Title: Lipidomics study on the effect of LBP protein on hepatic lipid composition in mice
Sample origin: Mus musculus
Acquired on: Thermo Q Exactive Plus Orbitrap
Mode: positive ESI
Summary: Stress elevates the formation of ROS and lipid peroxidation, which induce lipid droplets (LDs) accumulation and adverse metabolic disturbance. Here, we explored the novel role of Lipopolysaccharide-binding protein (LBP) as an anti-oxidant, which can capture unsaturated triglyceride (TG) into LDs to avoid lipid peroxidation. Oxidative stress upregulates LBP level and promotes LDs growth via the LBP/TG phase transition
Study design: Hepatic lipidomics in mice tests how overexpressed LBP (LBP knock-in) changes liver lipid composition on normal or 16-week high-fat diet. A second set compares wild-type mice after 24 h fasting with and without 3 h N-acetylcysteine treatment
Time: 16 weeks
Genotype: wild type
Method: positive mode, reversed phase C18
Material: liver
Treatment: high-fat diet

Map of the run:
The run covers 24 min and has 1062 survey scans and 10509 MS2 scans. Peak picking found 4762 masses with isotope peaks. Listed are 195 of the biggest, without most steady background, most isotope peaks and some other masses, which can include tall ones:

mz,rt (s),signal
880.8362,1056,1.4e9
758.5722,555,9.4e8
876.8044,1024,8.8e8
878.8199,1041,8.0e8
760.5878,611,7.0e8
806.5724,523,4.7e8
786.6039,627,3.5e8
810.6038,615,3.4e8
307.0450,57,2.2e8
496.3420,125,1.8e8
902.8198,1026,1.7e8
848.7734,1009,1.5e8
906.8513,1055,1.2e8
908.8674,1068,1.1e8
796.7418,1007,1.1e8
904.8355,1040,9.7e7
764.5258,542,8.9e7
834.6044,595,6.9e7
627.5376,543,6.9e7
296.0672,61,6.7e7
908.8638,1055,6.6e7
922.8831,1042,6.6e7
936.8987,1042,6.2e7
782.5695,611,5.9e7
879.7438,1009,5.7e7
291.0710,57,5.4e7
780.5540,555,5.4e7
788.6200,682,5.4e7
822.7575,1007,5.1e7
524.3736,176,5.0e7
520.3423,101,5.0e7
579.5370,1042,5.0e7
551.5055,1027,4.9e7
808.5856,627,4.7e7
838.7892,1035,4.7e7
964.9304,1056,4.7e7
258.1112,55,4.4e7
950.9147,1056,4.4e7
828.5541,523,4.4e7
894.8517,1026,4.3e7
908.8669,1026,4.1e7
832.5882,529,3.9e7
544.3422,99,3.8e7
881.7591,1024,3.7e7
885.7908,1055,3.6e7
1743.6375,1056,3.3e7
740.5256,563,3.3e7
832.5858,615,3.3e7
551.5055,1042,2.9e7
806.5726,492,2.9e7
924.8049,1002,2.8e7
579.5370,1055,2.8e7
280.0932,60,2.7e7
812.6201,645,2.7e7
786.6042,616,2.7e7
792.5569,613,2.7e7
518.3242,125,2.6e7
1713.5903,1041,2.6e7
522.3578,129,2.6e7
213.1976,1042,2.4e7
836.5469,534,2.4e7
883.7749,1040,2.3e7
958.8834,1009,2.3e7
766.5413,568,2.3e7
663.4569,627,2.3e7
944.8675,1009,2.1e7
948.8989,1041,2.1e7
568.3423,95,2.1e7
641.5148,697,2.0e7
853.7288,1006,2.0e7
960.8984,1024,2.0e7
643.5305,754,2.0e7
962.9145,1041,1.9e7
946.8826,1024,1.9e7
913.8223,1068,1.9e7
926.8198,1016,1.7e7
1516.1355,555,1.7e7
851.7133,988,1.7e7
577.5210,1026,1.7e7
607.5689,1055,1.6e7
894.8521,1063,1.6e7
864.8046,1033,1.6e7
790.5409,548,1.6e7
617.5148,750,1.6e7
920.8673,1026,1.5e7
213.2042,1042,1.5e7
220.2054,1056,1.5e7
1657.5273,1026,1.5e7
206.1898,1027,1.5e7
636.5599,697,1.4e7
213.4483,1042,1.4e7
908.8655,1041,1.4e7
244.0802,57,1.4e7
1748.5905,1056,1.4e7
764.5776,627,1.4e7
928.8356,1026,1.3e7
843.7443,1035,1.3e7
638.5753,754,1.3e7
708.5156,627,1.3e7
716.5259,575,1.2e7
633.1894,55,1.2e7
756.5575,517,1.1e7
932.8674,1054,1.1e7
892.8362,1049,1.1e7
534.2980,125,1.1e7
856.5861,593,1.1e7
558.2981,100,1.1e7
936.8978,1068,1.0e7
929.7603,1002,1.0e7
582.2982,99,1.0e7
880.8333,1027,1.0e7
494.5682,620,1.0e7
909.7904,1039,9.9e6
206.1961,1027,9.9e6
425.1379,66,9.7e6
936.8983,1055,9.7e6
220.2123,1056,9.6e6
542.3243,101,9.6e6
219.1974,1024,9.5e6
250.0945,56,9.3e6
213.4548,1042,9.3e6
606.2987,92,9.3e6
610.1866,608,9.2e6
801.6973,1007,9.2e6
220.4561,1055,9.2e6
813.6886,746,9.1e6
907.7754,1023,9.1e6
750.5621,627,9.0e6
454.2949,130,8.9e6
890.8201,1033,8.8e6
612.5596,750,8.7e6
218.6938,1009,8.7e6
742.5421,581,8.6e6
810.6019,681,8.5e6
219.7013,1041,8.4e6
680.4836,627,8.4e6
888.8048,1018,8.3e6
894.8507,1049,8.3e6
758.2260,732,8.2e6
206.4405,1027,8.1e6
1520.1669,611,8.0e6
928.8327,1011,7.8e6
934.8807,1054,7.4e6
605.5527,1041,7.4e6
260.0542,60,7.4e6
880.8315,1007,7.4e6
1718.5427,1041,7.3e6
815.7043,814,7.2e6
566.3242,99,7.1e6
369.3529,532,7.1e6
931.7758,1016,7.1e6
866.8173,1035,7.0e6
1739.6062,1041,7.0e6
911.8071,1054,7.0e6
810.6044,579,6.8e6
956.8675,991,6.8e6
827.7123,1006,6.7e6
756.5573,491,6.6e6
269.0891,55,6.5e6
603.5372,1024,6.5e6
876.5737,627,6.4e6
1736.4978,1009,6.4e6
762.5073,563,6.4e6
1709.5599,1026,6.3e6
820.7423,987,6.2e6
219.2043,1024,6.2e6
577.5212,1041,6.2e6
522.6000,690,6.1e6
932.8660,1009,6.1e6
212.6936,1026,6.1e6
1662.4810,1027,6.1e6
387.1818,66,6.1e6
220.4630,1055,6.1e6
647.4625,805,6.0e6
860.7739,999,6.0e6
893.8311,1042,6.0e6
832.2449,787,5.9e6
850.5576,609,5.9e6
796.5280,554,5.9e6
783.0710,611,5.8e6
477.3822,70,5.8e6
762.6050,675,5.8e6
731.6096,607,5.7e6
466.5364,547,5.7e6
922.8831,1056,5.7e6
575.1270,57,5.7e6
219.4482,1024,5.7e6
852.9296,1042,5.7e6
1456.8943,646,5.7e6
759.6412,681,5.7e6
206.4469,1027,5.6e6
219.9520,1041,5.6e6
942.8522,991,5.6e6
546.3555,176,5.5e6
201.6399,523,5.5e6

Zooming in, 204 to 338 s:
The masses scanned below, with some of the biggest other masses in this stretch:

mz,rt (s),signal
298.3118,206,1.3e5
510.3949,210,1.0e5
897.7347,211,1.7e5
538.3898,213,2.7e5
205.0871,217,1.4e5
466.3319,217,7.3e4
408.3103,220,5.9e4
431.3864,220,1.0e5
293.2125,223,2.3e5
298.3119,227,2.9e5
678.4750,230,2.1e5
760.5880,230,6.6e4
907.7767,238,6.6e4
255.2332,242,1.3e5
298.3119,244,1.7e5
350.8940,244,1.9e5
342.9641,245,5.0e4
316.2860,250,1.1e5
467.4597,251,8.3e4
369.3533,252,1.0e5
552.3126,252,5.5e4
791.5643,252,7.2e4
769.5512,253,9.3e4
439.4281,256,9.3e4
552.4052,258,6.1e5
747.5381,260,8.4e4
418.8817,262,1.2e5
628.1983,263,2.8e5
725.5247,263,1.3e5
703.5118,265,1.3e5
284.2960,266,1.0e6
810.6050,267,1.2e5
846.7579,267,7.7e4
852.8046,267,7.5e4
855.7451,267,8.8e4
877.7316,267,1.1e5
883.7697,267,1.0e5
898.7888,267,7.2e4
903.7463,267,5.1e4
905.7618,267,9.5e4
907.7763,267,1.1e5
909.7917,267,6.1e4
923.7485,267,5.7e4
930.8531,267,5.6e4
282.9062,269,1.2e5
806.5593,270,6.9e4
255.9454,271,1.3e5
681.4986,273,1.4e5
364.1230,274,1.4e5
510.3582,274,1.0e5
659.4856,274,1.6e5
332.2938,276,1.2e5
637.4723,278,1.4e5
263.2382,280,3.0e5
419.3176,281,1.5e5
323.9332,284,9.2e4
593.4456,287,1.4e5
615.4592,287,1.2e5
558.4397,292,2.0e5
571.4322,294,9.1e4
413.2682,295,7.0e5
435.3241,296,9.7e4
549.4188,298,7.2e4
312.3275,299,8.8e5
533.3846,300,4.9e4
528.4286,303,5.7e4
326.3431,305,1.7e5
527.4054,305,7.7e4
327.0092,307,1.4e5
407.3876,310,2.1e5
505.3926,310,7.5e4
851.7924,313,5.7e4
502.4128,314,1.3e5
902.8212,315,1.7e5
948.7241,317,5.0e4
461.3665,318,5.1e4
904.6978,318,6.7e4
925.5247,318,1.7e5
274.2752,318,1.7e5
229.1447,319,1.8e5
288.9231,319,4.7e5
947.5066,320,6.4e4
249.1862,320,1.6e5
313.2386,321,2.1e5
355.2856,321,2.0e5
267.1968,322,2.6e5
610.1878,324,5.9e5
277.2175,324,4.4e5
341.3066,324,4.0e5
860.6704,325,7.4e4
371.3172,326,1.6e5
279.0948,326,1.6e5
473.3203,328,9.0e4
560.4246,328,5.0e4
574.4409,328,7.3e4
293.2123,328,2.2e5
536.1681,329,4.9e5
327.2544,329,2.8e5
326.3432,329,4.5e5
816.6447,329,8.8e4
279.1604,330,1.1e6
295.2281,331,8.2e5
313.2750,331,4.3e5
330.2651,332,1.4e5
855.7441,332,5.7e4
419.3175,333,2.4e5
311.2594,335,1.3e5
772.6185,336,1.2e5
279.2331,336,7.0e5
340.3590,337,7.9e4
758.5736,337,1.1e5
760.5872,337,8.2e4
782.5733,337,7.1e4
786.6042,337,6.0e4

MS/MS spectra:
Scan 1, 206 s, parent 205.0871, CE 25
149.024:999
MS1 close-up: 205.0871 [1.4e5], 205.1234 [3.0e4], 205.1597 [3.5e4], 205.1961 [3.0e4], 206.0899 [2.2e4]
Likely Monobutyl phthalate, CCCCOC(=O)c1ccccc1C(=O)O or a close isomer (C12H14O4, [M+H-H2O]+).
Peaks: 149.024: C8H5O3+ (loss of C4H8)
Ranked candidates for C12H14O4 [M+H-H2O]+: 0.40 Monobutyl phthalate, CCCCOC(=O)c1ccccc1C(=O)O | 0.60 not listed

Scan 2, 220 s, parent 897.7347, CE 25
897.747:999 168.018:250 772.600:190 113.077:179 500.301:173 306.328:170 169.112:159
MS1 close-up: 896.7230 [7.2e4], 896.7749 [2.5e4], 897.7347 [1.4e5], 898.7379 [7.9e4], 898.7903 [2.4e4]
The ion is C55H102KO6+. Another ion of the same compound would help confirm this.

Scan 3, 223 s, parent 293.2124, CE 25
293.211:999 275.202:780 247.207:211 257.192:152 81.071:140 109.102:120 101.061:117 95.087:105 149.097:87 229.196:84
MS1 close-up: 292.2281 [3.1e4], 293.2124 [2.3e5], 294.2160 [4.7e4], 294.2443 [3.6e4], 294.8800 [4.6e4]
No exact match. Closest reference: FA 18:2;O ([M+H]+ 297.2424), shifted by -4.0313 (-H4). 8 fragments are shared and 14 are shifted. Formula C18H28O3, [M+H]+. The formula is firmer than the structure.
Peaks: 81.071: C6H9+ | 95.087: C7H11+ | 109.102: C8H13+ | 149.097: C10H13O+ | 229.196: C17H25+ (loss of CH2O2 + H2O) | 247.207: C17H27O+ (loss of CH2O2) | 257.192: C18H25O+ (loss of 2 H2O) | 275.202: C18H27O2+ (loss of H2O) | 293.211: precursor

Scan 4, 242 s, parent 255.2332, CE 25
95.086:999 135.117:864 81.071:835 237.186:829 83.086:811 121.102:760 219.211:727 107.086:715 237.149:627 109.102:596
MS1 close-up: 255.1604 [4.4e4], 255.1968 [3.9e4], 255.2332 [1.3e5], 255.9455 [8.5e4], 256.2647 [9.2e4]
The ion is C16H31O2+.
Peaks: 81.071: C6H9+ | 83.086: C6H11+ | 95.086: C7H11+ | 107.086: C8H11+ | 109.102: C8H13+ | 121.102: C9H13+ | 135.117: C10H15+

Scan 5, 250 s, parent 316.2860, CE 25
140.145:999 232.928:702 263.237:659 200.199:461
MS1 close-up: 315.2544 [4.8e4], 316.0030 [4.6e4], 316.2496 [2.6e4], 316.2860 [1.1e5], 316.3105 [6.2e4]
The ion is C18H38NO3+. The spectrum may be mixed.

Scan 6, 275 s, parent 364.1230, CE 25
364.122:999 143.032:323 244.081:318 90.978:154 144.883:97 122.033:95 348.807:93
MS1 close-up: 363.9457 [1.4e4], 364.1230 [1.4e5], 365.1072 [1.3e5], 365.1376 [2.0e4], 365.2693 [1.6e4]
Best ion formula, uncertain: C12H23NNaO10+. This scan alone may not settle the call.
Peaks: 143.032: C4H8NaO4+ | 244.081: C8H15NNaO6+ | 364.122: precursor

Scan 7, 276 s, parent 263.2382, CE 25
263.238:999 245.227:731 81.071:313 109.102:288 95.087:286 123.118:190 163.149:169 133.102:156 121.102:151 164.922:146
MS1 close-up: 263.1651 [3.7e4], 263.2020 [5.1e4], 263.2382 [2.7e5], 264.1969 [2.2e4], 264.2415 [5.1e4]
Tentatively the lipid FA 18:2 (C18H32O2, [M+H-H2O]+).
Peaks: 81.071: C6H9+ | 95.087: C7H11+ | 109.102: C8H13+ | 121.102: C9H13+ | 123.118: C9H15+ | 133.102: C10H13+ | 163.149: C12H19+ | 245.227: C18H29+ (loss of H2O) | 263.238: precursor

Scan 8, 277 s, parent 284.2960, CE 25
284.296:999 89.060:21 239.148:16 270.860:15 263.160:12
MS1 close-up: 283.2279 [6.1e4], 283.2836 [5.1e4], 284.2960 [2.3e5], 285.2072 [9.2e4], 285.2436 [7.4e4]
The ion is C18H38NO+.

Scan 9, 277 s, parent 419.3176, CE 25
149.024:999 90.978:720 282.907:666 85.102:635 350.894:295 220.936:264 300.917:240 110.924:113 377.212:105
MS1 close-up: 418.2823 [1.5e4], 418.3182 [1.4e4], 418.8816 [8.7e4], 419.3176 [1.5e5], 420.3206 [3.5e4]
Ion C26H43O4+, likely [M+H]+ of C26H42O4; structure open. Some main peaks are unassigned, so the spectrum may be mixed.

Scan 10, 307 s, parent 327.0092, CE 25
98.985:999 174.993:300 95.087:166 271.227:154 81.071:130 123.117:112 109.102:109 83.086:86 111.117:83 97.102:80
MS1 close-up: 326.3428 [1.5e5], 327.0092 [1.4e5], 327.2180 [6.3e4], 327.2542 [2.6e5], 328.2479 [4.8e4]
The ion is C9H19Cl3O4P+.
Peaks: 81.071: C6H9+ | 83.086: C6H11+ | 95.087: C7H11+ | 97.102: C7H13+ | 109.102: C8H13+ | 111.117: C8H15+ | 123.117: C9H15+ | 174.993: C3H9ClO4P+

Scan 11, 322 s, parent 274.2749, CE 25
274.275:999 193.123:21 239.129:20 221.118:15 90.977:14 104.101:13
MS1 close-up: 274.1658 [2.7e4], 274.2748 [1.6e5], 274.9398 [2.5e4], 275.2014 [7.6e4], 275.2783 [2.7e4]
Best ion formula, uncertain: C16H36NO2+. This scan alone may not settle the call.

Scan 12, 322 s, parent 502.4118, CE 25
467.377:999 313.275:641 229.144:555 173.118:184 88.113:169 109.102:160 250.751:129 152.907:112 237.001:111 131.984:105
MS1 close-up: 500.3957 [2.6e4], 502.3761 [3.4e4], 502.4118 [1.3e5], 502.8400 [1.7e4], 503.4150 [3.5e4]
Best ion formula, uncertain: C28H56NO6+.

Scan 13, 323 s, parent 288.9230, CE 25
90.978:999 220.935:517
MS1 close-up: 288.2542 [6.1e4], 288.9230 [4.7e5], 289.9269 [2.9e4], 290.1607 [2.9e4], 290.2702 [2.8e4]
Likely inorganic or metal-containing ion.

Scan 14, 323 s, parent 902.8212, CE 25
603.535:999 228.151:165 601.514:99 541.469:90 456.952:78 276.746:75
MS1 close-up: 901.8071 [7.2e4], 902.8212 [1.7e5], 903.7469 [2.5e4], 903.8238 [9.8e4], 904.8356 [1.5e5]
Best ion formula, uncertain: C57H108NO6+.

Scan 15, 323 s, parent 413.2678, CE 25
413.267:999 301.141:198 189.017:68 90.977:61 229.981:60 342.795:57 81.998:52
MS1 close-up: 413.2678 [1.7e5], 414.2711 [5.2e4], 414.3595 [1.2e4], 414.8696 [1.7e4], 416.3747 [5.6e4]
Best ion formula, uncertain: C24H38NaO4+.

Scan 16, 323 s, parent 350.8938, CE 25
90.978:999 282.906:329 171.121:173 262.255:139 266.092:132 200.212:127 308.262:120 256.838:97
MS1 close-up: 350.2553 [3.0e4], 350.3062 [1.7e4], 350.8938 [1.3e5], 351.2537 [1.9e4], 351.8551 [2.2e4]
Likely inorganic or metal-containing ion. This scan alone may not settle the call.

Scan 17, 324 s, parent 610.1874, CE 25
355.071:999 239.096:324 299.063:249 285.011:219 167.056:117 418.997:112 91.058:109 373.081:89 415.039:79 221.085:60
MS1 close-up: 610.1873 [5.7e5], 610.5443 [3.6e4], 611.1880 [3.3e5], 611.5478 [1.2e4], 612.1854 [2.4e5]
Likely siloxane background ion.

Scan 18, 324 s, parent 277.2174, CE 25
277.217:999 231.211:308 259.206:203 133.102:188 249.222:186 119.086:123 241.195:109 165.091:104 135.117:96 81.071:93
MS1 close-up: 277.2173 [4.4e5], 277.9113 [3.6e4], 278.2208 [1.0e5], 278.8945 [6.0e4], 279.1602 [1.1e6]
Losses from the precursor: CH2O2 to 231.211. Fragments with one fitting formula: 133.102 C10H13+, 119.086 C9H11+, 81.071 C6H9+.

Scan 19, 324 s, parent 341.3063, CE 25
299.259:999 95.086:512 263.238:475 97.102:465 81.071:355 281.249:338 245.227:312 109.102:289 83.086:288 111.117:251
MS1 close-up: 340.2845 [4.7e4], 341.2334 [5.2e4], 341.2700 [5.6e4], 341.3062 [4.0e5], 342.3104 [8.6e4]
Ion C21H41O3+, likely [M+H]+ of C21H40O3; structure open.
Peaks: 81.071: C6H9+ | 83.086: C6H11+ | 95.086: C7H11+ | 97.102: C7H13+ | 109.102: C8H13+ | 111.117: C8H15+ | 263.238: C18H31O+

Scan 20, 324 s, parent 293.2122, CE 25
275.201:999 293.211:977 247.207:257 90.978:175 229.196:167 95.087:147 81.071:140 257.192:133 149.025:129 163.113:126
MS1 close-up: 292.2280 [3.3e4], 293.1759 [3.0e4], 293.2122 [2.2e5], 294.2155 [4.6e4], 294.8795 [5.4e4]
Losses from the precursor: 2 H2O to 257.192, CH2O2 to 247.207, CH2O2 + H2O to 229.196. Fragments with one fitting formula: 163.113 C11H15O+, 95.087 C7H11+, 81.071 C6H9+.

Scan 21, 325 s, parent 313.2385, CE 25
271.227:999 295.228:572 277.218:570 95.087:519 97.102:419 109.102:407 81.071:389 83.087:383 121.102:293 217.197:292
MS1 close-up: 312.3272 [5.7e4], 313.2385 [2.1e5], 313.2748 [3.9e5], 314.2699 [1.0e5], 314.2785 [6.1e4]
The ion is C18H33O4+. The spectrum may be mixed.
Peaks: 81.071: C6H9+ | 83.087: C6H11+ | 95.087: C7H11+ | 97.102: C7H13+ | 109.102: C8H13+ | 121.102: C9H13+ | 217.197: C16H25+ | 277.218: C18H29O2+ (loss of 2 H2O)

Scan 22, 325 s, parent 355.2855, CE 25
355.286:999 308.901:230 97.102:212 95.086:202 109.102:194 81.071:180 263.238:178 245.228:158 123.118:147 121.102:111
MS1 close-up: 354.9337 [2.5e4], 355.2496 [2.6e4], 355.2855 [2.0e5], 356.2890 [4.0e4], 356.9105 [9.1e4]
The ion is C21H39O4+.
Peaks: 81.071: C6H9+ | 95.086: C7H11+ | 97.102: C7H13+ | 109.102: C8H13+ | 121.102: C9H13+ | 123.118: C9H15+ | 245.228: C18H29+ | 263.238: C18H31O+ (loss of C3H8O3) | 355.286: precursor

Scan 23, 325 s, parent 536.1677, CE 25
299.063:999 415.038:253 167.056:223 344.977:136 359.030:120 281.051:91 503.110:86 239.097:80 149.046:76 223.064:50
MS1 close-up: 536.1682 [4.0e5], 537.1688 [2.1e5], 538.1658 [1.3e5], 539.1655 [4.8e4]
Likely siloxane background ion.

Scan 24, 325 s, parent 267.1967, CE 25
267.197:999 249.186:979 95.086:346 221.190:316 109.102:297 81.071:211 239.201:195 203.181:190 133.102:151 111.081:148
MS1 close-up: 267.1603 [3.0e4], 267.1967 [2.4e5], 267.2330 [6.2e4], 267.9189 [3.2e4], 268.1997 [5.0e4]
The ion is C16H27O3+.
Peaks: 81.071: C6H9+ | 95.086: C7H11+ | 109.102: C8H13+ | 111.081: C7H11O+ | 133.102: C10H13+ | 203.181: C15H23+ (loss of CH2O2 + H2O) | 267.197: precursor

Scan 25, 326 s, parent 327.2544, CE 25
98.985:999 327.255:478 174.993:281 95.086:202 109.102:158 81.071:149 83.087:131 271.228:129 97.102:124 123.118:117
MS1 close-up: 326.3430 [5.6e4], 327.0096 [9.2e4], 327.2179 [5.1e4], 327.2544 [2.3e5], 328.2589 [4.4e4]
The ion is C19H35O4+. This scan alone may not settle the call.

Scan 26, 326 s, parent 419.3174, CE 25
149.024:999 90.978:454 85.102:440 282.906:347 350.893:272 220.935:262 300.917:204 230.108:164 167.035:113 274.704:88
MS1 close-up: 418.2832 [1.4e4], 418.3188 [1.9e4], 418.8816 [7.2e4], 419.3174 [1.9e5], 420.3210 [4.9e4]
Best ion formula, uncertain: C26H43O4+. Another ion of the same compound would help confirm this.

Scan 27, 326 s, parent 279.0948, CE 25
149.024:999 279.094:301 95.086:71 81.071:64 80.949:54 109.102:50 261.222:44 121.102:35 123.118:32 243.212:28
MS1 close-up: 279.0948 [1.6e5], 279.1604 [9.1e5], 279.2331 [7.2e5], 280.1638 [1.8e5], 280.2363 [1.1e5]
Best ion formula, uncertain: C18H16OP+. The call may need more than this one scan. Some main peaks are unassigned, so the spectrum may be mixed. The spectrum may be mixed.

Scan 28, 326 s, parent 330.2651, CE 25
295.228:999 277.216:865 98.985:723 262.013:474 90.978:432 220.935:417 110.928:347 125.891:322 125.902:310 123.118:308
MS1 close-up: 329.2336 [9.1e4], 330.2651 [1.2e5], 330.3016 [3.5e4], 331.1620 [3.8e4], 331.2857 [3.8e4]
The ion is C18H36NO4+.

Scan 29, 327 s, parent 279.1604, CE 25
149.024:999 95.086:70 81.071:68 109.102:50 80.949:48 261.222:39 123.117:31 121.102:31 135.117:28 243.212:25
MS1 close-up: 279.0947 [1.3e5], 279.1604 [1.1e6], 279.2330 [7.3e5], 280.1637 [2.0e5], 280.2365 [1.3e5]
Ion C16H23O4+, likely [M+H]+ of C16H22O4; structure open.
Peaks: 81.071: C6H9+ | 95.086: C7H11+ | 109.102: C8H13+ | 149.024: C8H5O3+

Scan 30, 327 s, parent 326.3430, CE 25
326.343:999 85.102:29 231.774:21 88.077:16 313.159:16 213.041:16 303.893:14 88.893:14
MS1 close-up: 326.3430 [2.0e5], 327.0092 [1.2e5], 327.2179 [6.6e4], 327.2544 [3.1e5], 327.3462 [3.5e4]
Best ion formula, uncertain: C21H44NO+.

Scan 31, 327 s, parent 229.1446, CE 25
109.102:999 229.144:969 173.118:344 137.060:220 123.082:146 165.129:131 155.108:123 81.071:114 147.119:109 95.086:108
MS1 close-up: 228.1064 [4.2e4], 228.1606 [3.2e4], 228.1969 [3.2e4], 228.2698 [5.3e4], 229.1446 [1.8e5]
Formula candidates: C12H21O4+, score 0.84. If right, neutral C12H20O4, [M+H]+. Assuming C12H21O4+: peaks explained: 173.118 C9H17O3+, 165.129 C11H17O+, 155.108 C9H15O2+, 147.119 C11H15+, 123.082 C8H11O+, 109.102 C8H13+, 95.086 C7H11+, 81.071 C6H9+. Losses from the precursor: CH2O2 + H2O to 165.129.

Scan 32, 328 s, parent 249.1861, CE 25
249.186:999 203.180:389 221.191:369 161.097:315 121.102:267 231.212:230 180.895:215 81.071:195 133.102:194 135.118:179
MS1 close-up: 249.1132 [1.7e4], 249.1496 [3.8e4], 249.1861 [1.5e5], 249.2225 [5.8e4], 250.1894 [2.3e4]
The ion is C16H25O2+.
Peaks: 81.071: C6H9+ | 121.102: C9H13+ | 133.102: C10H13+ | 135.118: C10H15+ | 161.097: C11H13O+ (loss of C5H12O) | 221.191: C15H25O+ (loss of CO) | 249.186: precursor

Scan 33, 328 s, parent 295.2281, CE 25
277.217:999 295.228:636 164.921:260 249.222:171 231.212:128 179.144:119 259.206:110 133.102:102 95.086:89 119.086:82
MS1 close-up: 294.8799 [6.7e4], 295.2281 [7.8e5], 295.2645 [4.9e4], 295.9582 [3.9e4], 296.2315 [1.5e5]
The ion is C18H31O3+.

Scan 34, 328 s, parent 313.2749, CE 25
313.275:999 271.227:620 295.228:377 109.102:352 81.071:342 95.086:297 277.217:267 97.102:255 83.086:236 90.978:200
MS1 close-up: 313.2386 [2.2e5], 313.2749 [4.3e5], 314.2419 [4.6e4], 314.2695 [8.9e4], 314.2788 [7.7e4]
The ion is C19H37O3+.
Peaks: 81.071: C6H9+ | 83.086: C6H11+ | 95.086: C7H11+ | 97.102: C7H13+ | 109.102: C8H13+ | 313.275: precursor

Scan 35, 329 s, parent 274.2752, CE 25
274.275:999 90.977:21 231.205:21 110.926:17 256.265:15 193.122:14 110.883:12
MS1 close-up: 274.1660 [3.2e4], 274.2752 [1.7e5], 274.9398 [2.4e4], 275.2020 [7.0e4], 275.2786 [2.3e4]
Best ion formula, uncertain: C16H36NO2+.

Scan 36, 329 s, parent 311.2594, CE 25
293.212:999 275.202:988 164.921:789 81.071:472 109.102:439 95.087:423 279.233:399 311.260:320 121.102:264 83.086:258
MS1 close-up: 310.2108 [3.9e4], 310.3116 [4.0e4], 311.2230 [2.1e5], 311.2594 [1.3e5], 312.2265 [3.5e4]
Losses from the precursor: CH4O to 279.233. Fragments with one fitting formula: 121.102 C9H13+, 109.102 C8H13+, 95.087 C7H11+, 83.086 C6H11+, 81.071 C6H9+. The spectrum may be mixed.

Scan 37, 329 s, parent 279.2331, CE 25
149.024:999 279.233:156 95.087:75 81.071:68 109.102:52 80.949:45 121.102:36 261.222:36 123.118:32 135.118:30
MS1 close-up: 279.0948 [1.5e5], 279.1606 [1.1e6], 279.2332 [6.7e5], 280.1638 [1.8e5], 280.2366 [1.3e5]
The ion is C18H31O2+. Some main peaks are unassigned, so the spectrum may be mixed. The spectrum may be mixed.

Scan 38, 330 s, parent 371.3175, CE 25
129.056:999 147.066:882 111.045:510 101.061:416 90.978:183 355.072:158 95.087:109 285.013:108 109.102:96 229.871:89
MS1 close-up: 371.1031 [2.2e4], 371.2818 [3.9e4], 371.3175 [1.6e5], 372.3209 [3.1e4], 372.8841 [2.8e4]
[M+H]+ of C22H42O4, probably Di(2-ethylhexyl) adipate, CCCCC(CC)COC(=O)CCCCC(=O)OCC(CC)CCCC.
Peaks: 95.087: C7H11+ | 101.061: C5H9O2+ | 109.102: C8H13+ | 111.045: C6H7O2+ | 129.056: C6H9O3+ | 147.066: C6H11O4+
Ranked candidates for C22H42O4 [M+H]+: 0.73 Di(2-ethylhexyl) adipate, CCCCC(CC)COC(=O)CCCCC(=O)OCC(CC)CCCC | 0.07 Dioctyl adipate, CCCCCCCCOC(=O)CCCCC(=O)OCCCCCCCC | 0.20 not listed

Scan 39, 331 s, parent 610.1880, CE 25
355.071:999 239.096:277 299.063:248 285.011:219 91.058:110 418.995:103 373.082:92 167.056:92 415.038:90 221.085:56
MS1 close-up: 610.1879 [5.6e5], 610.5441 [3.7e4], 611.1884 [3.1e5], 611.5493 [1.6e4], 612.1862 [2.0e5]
Likely siloxane background ion.

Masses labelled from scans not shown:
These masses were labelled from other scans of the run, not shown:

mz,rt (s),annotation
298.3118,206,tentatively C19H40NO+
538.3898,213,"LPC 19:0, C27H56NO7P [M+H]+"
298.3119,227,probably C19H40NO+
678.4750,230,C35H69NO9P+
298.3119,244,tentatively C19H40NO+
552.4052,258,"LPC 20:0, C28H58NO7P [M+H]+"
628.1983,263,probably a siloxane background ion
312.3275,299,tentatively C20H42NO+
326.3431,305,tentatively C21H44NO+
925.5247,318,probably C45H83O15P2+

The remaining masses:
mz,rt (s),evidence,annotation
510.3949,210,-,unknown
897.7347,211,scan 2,probably C55H102KO6+
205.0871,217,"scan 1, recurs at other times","likely Monobutyl phthalate or an isomer, C12H14O4 [M+H-H2O]+, usually a lab contaminant (perhaps background, or a peak's tail)"
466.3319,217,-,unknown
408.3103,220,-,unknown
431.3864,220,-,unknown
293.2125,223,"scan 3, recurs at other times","probably C18H28O3 [M+H]+ (perhaps background, or a peak's tail)"
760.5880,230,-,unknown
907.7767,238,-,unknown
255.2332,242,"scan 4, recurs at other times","C16H31O2+ (perhaps background, or a peak's tail)"
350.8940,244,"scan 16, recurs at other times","probably an inorganic or metal-containing ion (perhaps background, or a peak's tail)"
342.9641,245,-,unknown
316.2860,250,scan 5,probably C18H38NO3+ (the spectrum may be mixed)
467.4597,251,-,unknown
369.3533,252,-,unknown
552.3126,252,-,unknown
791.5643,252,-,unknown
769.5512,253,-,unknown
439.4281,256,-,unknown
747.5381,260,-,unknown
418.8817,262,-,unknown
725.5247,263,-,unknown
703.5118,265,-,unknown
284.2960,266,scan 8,probably C18H38NO+
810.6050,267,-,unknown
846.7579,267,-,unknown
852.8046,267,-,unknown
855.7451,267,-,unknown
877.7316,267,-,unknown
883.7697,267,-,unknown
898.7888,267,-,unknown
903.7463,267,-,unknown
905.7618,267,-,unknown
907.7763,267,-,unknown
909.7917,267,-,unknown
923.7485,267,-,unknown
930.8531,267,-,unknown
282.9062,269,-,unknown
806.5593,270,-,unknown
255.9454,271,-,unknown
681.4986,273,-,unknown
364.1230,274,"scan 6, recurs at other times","tentatively C12H23NNaO10+ (perhaps background, or a peak's tail)"
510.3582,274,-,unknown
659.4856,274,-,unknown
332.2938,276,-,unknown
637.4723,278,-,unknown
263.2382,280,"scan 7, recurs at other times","tentatively FA 18:2, C18H32O2 [M+H-H2O]+ (perhaps background, or a peak's tail)"
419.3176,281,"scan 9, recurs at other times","probably C26H42O4 [M+H]+ (the spectrum may be mixed) (perhaps background, or a peak's tail)"
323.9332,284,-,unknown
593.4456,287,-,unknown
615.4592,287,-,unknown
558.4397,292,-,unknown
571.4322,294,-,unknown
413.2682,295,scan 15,tentatively C24H38NaO4+
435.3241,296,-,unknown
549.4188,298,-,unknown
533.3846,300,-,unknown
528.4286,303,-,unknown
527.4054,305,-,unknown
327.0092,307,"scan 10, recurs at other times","C9H19Cl3O4P+ (perhaps background, or a peak's tail)"
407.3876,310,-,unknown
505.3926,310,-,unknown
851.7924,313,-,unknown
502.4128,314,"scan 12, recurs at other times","tentatively C28H56NO6+ (perhaps background, or a peak's tail)"
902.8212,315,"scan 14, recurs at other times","tentatively C57H108NO6+ (perhaps background, or a peak's tail)"
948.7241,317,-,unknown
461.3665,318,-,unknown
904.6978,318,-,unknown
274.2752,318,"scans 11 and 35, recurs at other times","tentatively C16H36NO2+ (perhaps background, or a peak's tail)"
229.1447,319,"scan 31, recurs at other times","unknown (perhaps background, or a peak's tail)"
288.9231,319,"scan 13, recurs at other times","probably an inorganic or metal-containing ion (perhaps background, or a peak's tail)"
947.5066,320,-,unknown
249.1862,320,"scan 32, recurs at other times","C16H25O2+ (perhaps background, or a peak's tail)"
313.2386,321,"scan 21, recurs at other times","C18H33O4+ (the spectrum may be mixed) (perhaps background, or a peak's tail)"
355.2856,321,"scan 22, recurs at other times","C21H39O4+ (perhaps background, or a peak's tail)"
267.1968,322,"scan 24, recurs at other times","C16H27O3+ (perhaps background, or a peak's tail)"
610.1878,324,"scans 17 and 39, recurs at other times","probably a siloxane background ion (perhaps background, or a peak's tail)"
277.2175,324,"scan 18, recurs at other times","unknown (perhaps background, or a peak's tail)"
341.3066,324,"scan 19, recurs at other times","probably C21H40O3 [M+H]+ (perhaps background, or a peak's tail)"
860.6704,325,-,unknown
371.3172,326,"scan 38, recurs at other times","likely Di(2-ethylhexyl) adipate, C22H42O4 [M+H]+, usually a lab contaminant (perhaps background, or a peak's tail)"
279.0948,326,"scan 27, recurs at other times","tentatively C18H16OP+ (the spectrum may be mixed) (perhaps background, or a peak's tail)"
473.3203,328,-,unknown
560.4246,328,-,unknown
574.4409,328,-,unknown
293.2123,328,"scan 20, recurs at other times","unknown (perhaps background, or a peak's tail)"
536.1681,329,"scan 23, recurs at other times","probably a siloxane background ion (perhaps background, or a peak's tail)"
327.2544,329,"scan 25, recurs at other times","probably C19H35O4+ (perhaps background, or a peak's tail)"
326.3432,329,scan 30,tentatively C21H44NO+
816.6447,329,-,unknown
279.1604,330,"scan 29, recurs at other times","probably C16H22O4 [M+H]+ (perhaps background, or a peak's tail)"
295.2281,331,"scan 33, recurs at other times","probably C18H31O3+ (perhaps background, or a peak's tail)"
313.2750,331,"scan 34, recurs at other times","C19H37O3+ (perhaps background, or a peak's tail)"
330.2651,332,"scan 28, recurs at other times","probably C18H36NO4+ (perhaps background, or a peak's tail)"
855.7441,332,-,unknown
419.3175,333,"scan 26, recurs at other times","tentatively C26H43O4+ (perhaps background, or a peak's tail)"
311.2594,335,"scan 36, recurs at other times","unknown (perhaps background, or a peak's tail)"
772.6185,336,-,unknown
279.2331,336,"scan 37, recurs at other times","probably C18H31O2+ (the spectrum may be mixed) (perhaps background, or a peak's tail)"
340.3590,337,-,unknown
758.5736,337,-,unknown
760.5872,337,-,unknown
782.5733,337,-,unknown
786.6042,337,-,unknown